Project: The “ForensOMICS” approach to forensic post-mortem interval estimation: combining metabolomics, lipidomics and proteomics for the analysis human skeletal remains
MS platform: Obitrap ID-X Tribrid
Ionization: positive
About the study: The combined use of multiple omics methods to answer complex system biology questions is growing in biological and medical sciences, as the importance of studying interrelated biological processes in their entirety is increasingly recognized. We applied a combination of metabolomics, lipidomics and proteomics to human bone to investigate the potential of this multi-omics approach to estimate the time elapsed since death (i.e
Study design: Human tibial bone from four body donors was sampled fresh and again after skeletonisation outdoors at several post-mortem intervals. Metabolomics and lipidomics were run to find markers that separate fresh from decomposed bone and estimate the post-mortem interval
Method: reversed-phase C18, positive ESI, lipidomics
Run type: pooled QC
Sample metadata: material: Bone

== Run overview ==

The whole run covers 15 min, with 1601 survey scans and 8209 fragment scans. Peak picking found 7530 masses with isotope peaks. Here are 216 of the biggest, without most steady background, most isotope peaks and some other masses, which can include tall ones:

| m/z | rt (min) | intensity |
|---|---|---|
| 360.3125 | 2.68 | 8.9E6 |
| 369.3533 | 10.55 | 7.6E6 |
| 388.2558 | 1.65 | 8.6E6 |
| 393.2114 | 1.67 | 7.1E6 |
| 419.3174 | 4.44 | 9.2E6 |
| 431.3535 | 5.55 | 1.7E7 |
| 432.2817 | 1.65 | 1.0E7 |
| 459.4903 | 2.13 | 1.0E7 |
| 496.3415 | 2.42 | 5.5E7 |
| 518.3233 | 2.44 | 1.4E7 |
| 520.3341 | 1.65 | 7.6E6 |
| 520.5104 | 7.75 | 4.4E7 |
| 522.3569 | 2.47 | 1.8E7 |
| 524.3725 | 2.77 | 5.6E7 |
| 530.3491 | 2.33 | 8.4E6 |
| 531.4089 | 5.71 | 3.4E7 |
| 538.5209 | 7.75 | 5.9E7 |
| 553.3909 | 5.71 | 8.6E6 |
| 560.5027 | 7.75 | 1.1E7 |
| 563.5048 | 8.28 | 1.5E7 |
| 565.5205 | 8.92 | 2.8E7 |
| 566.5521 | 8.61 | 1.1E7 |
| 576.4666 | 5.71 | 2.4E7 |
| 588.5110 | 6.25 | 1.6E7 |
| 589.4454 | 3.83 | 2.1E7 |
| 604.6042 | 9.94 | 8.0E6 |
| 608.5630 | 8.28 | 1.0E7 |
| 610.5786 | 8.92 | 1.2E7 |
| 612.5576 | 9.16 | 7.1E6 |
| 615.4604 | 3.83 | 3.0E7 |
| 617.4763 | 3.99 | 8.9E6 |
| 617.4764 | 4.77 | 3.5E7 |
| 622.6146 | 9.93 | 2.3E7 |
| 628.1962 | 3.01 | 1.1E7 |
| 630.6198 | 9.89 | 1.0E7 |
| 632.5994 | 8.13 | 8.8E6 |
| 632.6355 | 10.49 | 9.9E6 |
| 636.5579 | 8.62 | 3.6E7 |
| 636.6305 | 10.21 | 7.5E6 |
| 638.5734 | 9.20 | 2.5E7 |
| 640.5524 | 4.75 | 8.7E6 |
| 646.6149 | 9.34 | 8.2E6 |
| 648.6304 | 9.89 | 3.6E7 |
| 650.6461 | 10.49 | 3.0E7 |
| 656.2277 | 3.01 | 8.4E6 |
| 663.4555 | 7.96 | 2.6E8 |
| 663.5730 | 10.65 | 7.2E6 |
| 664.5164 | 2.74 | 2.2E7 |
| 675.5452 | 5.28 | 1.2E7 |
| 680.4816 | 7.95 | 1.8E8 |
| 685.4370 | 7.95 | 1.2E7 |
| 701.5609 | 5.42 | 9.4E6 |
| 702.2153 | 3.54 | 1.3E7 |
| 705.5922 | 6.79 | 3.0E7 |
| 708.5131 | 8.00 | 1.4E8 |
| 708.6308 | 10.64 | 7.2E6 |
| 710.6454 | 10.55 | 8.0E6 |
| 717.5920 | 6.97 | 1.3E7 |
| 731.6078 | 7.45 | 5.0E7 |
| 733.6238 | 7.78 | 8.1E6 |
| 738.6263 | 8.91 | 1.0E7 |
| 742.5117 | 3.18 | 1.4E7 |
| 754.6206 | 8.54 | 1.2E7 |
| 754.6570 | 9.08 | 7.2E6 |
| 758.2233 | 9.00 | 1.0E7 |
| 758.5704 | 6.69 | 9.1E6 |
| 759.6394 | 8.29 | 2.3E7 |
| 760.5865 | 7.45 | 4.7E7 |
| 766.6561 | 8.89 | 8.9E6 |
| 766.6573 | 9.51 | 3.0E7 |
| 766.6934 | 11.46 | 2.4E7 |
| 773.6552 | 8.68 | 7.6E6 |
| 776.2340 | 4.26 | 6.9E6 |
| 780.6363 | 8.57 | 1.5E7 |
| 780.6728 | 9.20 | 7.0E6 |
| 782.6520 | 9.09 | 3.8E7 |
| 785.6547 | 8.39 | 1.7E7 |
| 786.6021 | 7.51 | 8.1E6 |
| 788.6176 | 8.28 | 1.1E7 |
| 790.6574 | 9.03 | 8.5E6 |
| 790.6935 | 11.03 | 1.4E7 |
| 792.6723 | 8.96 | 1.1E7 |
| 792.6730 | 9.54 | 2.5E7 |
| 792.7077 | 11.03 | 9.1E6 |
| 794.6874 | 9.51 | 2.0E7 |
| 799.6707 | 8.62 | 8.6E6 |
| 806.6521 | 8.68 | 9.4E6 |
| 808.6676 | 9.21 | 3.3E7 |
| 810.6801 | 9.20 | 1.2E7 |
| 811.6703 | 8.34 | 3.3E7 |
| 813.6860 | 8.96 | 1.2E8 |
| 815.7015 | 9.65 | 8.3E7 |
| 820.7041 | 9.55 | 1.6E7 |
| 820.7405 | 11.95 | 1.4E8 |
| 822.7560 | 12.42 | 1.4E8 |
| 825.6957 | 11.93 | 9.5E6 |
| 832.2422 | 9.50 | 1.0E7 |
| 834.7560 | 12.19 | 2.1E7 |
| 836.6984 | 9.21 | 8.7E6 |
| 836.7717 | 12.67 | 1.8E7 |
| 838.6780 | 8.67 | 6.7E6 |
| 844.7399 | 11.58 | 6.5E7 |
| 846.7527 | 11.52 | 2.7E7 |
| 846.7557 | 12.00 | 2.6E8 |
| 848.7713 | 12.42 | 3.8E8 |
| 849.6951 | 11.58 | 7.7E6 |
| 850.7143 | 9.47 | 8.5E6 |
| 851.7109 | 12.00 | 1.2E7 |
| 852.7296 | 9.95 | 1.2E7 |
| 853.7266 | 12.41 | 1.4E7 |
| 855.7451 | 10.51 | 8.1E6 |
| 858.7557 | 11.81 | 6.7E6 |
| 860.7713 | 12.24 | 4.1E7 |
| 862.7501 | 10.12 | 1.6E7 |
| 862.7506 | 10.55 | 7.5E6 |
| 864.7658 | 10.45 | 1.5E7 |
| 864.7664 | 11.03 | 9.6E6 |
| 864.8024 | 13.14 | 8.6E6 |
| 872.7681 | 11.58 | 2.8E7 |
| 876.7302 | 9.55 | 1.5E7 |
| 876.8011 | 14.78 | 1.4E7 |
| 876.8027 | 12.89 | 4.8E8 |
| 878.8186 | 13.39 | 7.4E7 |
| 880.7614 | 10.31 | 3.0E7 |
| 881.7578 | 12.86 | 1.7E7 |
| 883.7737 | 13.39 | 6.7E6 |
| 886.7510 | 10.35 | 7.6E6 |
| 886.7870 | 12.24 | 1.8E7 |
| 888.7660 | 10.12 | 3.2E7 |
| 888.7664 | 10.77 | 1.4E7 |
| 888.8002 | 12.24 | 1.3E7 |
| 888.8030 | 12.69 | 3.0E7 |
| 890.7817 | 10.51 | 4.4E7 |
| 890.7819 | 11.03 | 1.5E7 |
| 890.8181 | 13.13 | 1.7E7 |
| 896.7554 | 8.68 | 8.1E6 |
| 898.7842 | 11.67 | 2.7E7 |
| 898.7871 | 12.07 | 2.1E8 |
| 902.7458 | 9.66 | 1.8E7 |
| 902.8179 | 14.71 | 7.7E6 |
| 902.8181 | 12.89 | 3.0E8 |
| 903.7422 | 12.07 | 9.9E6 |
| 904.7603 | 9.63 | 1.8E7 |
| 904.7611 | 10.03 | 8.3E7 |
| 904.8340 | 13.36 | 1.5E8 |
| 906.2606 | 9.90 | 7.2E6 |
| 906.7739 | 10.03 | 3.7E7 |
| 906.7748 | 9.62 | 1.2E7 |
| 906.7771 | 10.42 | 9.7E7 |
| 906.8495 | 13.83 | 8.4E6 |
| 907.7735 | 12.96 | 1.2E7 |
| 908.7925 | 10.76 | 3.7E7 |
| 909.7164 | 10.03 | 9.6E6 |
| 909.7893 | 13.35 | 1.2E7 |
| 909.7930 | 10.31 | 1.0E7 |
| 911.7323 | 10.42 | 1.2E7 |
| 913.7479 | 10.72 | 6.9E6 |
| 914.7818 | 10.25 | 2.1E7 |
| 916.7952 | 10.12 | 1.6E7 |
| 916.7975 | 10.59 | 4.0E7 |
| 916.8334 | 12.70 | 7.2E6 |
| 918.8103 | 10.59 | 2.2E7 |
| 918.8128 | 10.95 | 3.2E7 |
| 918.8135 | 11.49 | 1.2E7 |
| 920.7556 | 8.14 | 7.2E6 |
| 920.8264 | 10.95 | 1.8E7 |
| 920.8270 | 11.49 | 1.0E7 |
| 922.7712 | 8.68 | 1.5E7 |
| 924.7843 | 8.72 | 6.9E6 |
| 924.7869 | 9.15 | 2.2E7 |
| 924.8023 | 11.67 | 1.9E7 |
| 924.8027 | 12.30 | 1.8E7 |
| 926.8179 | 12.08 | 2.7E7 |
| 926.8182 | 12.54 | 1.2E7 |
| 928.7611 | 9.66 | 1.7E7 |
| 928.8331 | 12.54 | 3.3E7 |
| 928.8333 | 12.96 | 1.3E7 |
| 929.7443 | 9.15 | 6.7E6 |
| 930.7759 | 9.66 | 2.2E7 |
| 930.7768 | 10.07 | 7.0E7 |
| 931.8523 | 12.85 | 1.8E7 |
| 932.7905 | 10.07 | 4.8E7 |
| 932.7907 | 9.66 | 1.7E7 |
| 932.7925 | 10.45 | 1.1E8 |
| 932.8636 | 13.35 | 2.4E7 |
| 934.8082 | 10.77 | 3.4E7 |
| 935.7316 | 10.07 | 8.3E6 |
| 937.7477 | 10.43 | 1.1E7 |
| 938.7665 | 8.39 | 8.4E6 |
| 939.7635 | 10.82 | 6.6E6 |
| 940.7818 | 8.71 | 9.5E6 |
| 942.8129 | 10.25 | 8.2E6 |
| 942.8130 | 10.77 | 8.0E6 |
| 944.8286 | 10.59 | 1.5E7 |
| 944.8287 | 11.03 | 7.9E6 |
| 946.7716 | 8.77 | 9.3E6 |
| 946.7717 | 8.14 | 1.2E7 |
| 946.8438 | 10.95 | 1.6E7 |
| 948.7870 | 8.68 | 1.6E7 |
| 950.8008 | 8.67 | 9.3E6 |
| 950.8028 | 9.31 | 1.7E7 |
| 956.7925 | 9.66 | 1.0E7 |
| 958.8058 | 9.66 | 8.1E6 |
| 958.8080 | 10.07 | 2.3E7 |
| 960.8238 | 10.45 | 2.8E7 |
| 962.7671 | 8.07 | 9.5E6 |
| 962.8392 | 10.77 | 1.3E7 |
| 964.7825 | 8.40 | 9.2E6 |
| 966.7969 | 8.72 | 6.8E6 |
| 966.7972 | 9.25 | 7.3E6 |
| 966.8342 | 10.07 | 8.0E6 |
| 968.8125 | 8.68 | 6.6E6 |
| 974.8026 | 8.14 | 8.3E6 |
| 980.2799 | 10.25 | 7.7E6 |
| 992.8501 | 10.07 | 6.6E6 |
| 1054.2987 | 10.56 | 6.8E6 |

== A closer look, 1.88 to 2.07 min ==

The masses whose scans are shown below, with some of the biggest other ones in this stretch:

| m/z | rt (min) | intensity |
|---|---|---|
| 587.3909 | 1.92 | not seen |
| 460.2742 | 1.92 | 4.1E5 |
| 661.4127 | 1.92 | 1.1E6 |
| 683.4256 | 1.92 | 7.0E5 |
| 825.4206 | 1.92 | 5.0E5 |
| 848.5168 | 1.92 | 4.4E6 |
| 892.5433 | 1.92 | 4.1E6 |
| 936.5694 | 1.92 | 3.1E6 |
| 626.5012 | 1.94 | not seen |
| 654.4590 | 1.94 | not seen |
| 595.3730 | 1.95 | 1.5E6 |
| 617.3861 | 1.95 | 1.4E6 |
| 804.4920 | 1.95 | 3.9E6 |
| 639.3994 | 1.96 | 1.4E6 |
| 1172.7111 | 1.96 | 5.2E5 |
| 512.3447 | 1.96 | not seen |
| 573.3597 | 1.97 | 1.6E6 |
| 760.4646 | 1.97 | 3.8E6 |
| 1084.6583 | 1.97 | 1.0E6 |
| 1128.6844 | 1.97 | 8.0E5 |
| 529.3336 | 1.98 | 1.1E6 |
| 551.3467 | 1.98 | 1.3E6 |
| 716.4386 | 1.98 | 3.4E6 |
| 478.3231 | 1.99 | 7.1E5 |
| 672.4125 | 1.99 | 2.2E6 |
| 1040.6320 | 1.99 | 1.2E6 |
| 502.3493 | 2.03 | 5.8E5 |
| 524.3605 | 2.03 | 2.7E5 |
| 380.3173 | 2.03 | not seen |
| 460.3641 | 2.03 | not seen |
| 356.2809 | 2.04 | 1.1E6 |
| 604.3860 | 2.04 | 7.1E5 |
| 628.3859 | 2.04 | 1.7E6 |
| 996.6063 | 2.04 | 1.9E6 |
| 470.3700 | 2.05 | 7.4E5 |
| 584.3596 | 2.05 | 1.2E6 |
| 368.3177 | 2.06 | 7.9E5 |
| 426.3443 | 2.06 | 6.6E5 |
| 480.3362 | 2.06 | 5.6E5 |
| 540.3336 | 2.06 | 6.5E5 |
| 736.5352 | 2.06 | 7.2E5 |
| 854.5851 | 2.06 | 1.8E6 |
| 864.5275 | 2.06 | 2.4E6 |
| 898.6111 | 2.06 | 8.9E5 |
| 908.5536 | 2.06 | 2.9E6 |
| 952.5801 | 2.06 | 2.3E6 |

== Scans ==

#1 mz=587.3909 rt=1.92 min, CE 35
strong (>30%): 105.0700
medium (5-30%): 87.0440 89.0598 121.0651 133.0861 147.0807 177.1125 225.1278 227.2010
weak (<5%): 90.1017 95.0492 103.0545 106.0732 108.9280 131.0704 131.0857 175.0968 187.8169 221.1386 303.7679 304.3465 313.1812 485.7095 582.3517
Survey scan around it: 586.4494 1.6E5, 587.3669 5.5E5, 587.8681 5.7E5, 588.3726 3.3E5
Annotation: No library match. Ranked ion formulas (unconfirmed): C30H55N2O9+ 0.48. Fragments with one fitting formula: 121.0651 C8H9O+, 105.0700 C8H9+, 89.0598 C4H9O2+, 87.0440 C4H7O2+. Possible markers: 89.0598 (polyethylene glycol unit).

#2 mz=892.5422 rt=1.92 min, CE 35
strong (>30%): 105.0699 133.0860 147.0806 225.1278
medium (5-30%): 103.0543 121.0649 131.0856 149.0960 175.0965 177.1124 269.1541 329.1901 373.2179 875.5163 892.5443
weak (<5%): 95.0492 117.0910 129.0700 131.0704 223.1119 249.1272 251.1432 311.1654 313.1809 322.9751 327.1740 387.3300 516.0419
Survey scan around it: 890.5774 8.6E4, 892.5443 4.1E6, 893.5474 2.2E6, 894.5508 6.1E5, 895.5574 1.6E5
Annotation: Tentative composition C48H78NO14+. Confidence 0.59.
Ranked candidates for C48H74O14 [M+NH4]+: CC(c1ccccc1)c1ccc(OCCOCCOCCOCCOCCOCCOCCOCCOCCOCCOCCOCCOCCO)c(C(C)c2ccccc2)c1 (23%); other (77%)
Assigned peaks: 892.5443: precursor; 875.5163: C48H75O14+ loss of NH3; 373.2179: C26H29O2+; 329.1901: C24H25O+; 269.1541: C18H21O2+; 251.1432: C18H19O+; 225.1278: C16H17O+; 223.1119: C16H15O+; 175.0965: C8H15O4+; 149.0960: C10H13O+; 147.0806: C10H11O+; 131.0856: C10H11+; 129.0700: C10H9+; 121.0649: C8H9O+; 105.0699: C8H9+; 103.0543: C8H7+; 95.0492: C6H7O+

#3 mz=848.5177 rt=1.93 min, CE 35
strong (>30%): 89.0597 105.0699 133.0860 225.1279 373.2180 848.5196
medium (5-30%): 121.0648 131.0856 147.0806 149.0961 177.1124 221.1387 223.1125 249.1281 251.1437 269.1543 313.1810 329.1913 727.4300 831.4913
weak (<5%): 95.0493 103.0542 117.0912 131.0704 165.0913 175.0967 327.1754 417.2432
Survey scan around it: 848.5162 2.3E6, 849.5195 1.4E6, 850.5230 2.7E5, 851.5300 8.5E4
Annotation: Tentative composition C46H74NO13+. Confidence 0.56.
Assigned peaks: 848.5196: precursor; 831.4913: C46H71O13+ loss of NH3; 727.4300: C41H61NO10+•; 373.2180: C26H29O2+; 329.1913: C24H25O+; 327.1754: C24H23O+; 313.1810: C20H25O3+; 269.1543: C18H21O2+; 251.1437: C18H19O+; 249.1281: C18H17O+; 225.1279: C16H17O+; 223.1125: C16H15O+; 175.0967: C8H15O4+; 149.0961: C10H13O+; 147.0806: C10H11O+; 131.0856: C10H11+; 131.0704: C6H11O3+; 121.0648: C8H9O+; 105.0699: C8H9+; 103.0542: C8H7+

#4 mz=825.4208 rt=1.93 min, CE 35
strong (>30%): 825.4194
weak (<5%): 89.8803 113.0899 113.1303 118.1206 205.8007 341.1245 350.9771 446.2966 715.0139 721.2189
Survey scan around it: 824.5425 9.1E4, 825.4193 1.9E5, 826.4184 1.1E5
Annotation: Tentative composition C44H66KO12+. This ion alone may not settle the call.

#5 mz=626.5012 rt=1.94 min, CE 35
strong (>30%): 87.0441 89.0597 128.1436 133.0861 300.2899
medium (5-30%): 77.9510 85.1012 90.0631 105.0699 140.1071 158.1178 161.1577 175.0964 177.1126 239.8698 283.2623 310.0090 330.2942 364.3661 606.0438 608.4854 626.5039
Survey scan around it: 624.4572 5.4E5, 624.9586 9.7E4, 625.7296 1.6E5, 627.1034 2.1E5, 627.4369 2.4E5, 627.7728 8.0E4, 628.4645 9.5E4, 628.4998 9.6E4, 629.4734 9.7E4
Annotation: Tentative composition C36H68NO7+. This scan alone may not settle the call. Confidence 0.68.
Assigned peaks: 626.5039: precursor; 300.2899: C18H38NO2+; 283.2623: C18H35O2+; 175.0964: C8H15O4+; 158.1178: C8H16NO2+; 105.0699: C8H9+; 87.0441: C4H7O2+; 85.1012: C6H13+

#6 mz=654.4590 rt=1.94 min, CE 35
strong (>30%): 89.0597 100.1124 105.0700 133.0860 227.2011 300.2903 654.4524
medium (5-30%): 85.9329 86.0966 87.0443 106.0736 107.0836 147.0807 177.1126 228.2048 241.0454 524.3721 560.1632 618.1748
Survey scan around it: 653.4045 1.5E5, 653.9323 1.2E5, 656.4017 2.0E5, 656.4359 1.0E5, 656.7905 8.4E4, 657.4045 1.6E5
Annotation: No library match. Ranked ion formulas (unconfirmed): C36H64NO9+ 0.66. If C36H64NO9+: fragments: 524.3721 C33H50NO4+, 300.2903 C18H38NO2+, 227.2011 C14H27O2+, 147.0807 C10H11O+, 105.0700 C8H9+, 87.0443 C4H7O2+.

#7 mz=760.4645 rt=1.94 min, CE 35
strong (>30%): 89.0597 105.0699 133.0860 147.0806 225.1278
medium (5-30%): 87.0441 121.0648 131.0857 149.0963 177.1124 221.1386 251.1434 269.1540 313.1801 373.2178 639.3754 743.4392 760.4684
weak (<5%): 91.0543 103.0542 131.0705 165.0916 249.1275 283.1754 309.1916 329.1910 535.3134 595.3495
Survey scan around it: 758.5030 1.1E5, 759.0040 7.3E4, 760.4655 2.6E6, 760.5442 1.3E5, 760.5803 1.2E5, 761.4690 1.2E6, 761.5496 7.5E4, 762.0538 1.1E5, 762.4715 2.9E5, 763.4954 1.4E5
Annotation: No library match. No formula scored well. Neutral losses: NH3 to 743.4392. Fragments with one fitting formula: 149.0963 C10H13O+, 131.0857 C10H11+, 121.0648 C8H9O+, 105.0699 C8H9+, 89.0597 C4H9O2+, 87.0441 C4H7O2+. Possible markers: 89.0597 (polyethylene glycol unit).

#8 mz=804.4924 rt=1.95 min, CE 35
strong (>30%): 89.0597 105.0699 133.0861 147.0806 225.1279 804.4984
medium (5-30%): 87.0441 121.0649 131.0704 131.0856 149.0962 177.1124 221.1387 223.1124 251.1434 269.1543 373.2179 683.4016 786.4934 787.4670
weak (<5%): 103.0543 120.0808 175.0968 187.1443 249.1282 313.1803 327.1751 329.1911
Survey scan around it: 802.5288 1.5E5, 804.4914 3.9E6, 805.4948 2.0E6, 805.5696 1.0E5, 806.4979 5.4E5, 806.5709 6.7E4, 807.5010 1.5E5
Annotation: Likely formula C44H66O12 ([M+NH4]+, ion C44H70NO12+). Confidence 0.86.
Assigned peaks: 804.4984: precursor; 683.4016: C36H59O12+; 373.2179: C26H29O2+; 327.1751: C24H23O+; 313.1803: C20H25O3+; 269.1543: C18H21O2+; 251.1434: C18H19O+; 249.1282: C18H17O+; 225.1279: C16H17O+; 223.1124: C16H15O+; 149.0962: C10H13O+; 147.0806: C10H11O+; 131.0856: C10H11+; 131.0704: C6H11O3+; 121.0649: C8H9O+; 105.0699: C8H9+; 103.0543: C8H7+; 87.0441: C4H7O2+

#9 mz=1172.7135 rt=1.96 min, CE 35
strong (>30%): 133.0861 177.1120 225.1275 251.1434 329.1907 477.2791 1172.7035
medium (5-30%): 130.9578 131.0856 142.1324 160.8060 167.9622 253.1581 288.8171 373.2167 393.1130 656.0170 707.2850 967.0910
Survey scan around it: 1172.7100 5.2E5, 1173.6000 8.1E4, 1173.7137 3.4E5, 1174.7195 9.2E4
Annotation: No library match. No formula scored well. Fragments with one fitting formula: 131.0856 C10H11+.

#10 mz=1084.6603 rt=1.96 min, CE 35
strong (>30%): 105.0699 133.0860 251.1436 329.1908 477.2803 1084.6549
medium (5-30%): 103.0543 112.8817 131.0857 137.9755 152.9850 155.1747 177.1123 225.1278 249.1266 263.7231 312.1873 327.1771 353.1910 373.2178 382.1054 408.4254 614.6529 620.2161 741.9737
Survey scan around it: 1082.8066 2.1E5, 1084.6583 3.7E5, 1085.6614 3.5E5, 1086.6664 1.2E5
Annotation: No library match. No formula scored well. Fragments with one fitting formula: 131.0857 C10H11+, 105.0699 C8H9+, 103.0543 C8H7+.

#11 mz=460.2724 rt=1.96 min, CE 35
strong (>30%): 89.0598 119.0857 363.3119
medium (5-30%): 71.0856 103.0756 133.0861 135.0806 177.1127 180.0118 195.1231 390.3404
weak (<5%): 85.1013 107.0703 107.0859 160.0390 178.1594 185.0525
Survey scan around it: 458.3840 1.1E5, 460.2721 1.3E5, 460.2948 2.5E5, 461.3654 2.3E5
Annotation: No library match. Ranked ion formulas (unconfirmed): C23H42NO6S+ 0.13. Fragments with one fitting formula: 135.0806 C9H11O+, 119.0857 C9H11+, 103.0756 C5H11O2+, 89.0598 C4H9O2+, 71.0856 C5H11+. Possible markers: 89.0598 (polyethylene glycol unit). The spectrum may be mixed.

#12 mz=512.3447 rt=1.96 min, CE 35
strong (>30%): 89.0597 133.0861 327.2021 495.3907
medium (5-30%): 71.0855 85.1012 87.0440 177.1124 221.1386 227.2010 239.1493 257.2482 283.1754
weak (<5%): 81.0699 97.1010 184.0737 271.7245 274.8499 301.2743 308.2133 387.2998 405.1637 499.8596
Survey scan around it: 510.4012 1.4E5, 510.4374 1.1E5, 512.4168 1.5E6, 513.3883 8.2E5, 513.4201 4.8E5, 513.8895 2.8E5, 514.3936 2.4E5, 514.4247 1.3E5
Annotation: Tentative composition C24H50NO10+. Confidence 0.67.
Assigned peaks: 327.2021: C14H31O8+; 301.2743: C18H37O3+; 283.1754: C12H27O7+; 257.2482: C16H33O2+; 239.1493: C10H23O6+; 227.2010: C14H27O2+; 221.1386: C10H21O5+; 89.0597: C4H9O2+; 87.0440: C4H7O2+; 85.1012: C6H13+; 71.0855: C5H11+

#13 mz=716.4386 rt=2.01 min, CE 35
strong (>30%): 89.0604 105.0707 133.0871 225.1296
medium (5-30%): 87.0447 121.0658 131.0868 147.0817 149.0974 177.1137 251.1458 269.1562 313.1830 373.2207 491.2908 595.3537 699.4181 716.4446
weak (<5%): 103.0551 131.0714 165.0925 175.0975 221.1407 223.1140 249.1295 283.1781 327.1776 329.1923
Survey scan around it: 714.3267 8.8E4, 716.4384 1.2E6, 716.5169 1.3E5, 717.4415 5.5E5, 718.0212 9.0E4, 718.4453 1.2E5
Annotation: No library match. No formula scored well. Fragments with one fitting formula: 89.0604 C4H9O2+, 87.0447 C4H7O2+. Possible markers: 89.0604 (polyethylene glycol unit).

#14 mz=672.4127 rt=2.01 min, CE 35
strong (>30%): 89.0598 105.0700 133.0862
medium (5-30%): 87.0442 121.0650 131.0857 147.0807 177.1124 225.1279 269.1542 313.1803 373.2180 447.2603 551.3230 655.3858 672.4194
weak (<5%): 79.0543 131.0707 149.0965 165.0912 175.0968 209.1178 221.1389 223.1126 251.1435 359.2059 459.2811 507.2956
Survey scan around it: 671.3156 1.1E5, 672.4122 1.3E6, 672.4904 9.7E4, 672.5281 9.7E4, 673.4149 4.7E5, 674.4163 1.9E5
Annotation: Tentative composition C38H58NO9+. This scan alone may not settle the call. Confidence 0.73.
Ranked candidates for C38H54O9 [M+NH4]+: CC(OCCOCCOCCOCCOCCOCCOCCOCCOc1ccc(C(C)c2ccccc2)cc1)c1ccccc1 (in silico) (10%); other (90%)
Assigned peaks: 655.3858: C38H55O9+ loss of NH3; 551.3230: C30H47O9+; 447.2603: C22H39O9+; 313.1803: C20H25O3+; 269.1542: C18H21O2+; 251.1435: C18H19O+; 225.1279: C16H17O+; 165.0912: C10H13O2+; 149.0965: C10H13O+; 147.0807: C10H11O+; 131.0857: C10H11+; 121.0650: C8H9O+; 105.0700: C8H9+; 87.0442: C4H7O2+

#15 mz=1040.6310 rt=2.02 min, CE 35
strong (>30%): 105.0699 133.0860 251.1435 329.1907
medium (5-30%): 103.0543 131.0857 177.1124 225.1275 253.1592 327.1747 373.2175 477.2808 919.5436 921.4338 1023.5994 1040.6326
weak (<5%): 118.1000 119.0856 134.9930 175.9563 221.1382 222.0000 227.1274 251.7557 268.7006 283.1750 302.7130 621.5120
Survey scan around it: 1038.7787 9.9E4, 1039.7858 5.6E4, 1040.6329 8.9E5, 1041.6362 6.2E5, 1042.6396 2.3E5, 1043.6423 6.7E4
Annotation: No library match. No formula scored well. Fragments with one fitting formula: 131.0857 C10H11+, 105.0699 C8H9+, 103.0543 C8H7+.

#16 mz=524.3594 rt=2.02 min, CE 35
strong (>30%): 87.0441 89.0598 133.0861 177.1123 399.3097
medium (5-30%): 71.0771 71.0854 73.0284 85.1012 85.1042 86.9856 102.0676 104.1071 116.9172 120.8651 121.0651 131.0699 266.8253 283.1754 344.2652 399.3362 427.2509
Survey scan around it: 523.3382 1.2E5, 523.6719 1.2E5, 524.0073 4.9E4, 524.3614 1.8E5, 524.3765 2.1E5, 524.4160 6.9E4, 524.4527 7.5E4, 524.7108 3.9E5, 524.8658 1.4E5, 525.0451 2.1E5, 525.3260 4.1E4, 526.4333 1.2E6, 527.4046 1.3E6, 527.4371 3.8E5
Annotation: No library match. Ranked ion formulas (unconfirmed): C29H50NO7+ 0.70. If C29H50NO7+: assigned ions: 399.3097 C23H43O5+, 283.1754 C12H27O7+, 131.0699 C6H11O3+, 121.0651 C8H9O+, 104.1071 C5H14NO+, 87.0441 C4H7O2+, 85.1012 C6H13+, 73.0284 C3H5O2+, 71.0854 C5H11+. The spectrum may be mixed.

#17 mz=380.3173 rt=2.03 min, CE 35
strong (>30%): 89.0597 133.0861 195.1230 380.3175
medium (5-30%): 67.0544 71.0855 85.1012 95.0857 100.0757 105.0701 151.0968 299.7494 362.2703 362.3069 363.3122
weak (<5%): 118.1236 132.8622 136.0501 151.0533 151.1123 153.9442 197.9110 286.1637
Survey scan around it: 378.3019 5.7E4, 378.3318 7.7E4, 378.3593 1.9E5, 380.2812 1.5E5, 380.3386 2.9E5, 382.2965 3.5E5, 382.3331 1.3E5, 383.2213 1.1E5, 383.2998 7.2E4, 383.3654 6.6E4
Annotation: Likely formula C23H41NO3 ([M+H]+, ion C23H42NO3+). This scan alone may not settle the call. Confidence 0.80.
Assigned peaks: 380.3175: precursor; 363.3122: C23H41NO2+•; 362.3069: C23H40NO2+ loss of H2O; 151.1123: C10H15O+; 118.1236: C6H16NO+; 105.0701: C8H9+; 100.0757: C5H10NO+; 95.0857: C7H11+; 85.1012: C6H13+; 71.0855: C5H11+; 67.0544: C5H7+

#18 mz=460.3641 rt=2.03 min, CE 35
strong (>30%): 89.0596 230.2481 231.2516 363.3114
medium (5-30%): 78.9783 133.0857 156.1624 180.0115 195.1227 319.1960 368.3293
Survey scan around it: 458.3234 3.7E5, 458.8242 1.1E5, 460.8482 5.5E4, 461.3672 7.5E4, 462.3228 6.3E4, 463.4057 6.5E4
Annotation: Tentative composition C25H50NO6+. Confidence 0.58.
Assigned peaks: 363.3114: C20H43O5+ loss of C5H7NO; 230.2481: C14H32NO+; 195.1227: C8H19O5+

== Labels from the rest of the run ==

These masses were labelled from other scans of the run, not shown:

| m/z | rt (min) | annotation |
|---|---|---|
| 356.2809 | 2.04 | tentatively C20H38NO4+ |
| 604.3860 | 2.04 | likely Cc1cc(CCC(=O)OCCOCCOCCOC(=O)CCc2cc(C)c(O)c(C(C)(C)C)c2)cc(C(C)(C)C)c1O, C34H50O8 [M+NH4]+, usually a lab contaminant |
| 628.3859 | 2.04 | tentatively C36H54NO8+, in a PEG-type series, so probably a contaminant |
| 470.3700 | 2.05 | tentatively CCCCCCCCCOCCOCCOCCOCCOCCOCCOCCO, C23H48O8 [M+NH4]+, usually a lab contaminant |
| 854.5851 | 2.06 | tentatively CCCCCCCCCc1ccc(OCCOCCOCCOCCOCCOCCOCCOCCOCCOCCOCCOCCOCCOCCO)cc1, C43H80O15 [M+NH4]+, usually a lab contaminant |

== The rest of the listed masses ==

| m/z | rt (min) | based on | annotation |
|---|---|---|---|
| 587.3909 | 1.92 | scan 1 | not assigned |
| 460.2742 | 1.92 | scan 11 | not assigned |
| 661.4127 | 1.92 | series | probably an ethoxylated polymer, one of a series with steps of C2H4O |
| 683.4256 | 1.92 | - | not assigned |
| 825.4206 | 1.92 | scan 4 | tentatively C44H66KO12+ |
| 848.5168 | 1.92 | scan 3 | tentatively C46H74NO13+, in a PEG-type series, so probably a contaminant |
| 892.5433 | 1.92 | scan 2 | tentatively C48H78NO14+, in a PEG-type series, so probably a contaminant |
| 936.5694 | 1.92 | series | probably an ethoxylated polymer, one of a series with steps of C2H4O |
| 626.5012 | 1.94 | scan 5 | tentatively C36H68NO7+ (not in the survey scan, so doubtful) |
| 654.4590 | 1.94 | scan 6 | not assigned |
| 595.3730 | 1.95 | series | probably an ethoxylated polymer, one of a series with steps of C2H4O |
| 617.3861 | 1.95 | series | probably an ethoxylated polymer, one of a series with steps of C2H4O |
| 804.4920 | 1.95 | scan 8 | probably C44H66O12 [M+NH4]+, in a PEG-type series, so probably a contaminant |
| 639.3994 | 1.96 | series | probably an ethoxylated polymer, one of a series with steps of C2H4O |
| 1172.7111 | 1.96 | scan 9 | not assigned |
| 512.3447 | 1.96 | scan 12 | tentatively C24H50NO10+ (not in the survey scan, so doubtful) |
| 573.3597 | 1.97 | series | probably an ethoxylated polymer, one of a series with steps of C2H4O |
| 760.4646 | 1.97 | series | probably an ethoxylated polymer, one of a series with steps of C2H4O |
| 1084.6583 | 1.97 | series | probably an ethoxylated polymer, one of a series with steps of C2H4O |
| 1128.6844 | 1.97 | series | probably an ethoxylated polymer, one of a series with steps of C2H4O |
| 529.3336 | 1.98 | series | probably an ethoxylated polymer, one of a series with steps of C2H4O |
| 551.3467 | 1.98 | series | probably an ethoxylated polymer, one of a series with steps of C2H4O |
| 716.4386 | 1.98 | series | probably an ethoxylated polymer, one of a series with steps of C2H4O |
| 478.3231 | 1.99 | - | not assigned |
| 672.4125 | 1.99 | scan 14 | tentatively C38H58NO9+, in a PEG-type series, so probably a contaminant |
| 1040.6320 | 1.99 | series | probably an ethoxylated polymer, one of a series with steps of C2H4O |
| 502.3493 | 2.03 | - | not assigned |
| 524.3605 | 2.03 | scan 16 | not assigned |
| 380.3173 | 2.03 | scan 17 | probably C23H41NO3 [M+H]+ (not in the survey scan, so doubtful) |
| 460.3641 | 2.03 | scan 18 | tentatively C25H50NO6+ (not in the survey scan, so doubtful) |
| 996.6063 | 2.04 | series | probably an ethoxylated polymer, one of a series with steps of C2H4O |
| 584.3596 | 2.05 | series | probably an ethoxylated polymer, one of a series with steps of C2H4O |
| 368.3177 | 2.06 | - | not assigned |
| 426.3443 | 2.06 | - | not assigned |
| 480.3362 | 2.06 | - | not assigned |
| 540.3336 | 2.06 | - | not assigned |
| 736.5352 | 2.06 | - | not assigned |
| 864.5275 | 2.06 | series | probably an ethoxylated polymer, one of a series with steps of C2H4O |
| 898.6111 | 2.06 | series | probably an ethoxylated polymer, one of a series with steps of C2H4O |
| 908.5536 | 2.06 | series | probably an ethoxylated polymer, one of a series with steps of C2H4O |
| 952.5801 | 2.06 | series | probably an ethoxylated polymer, one of a series with steps of C2H4O |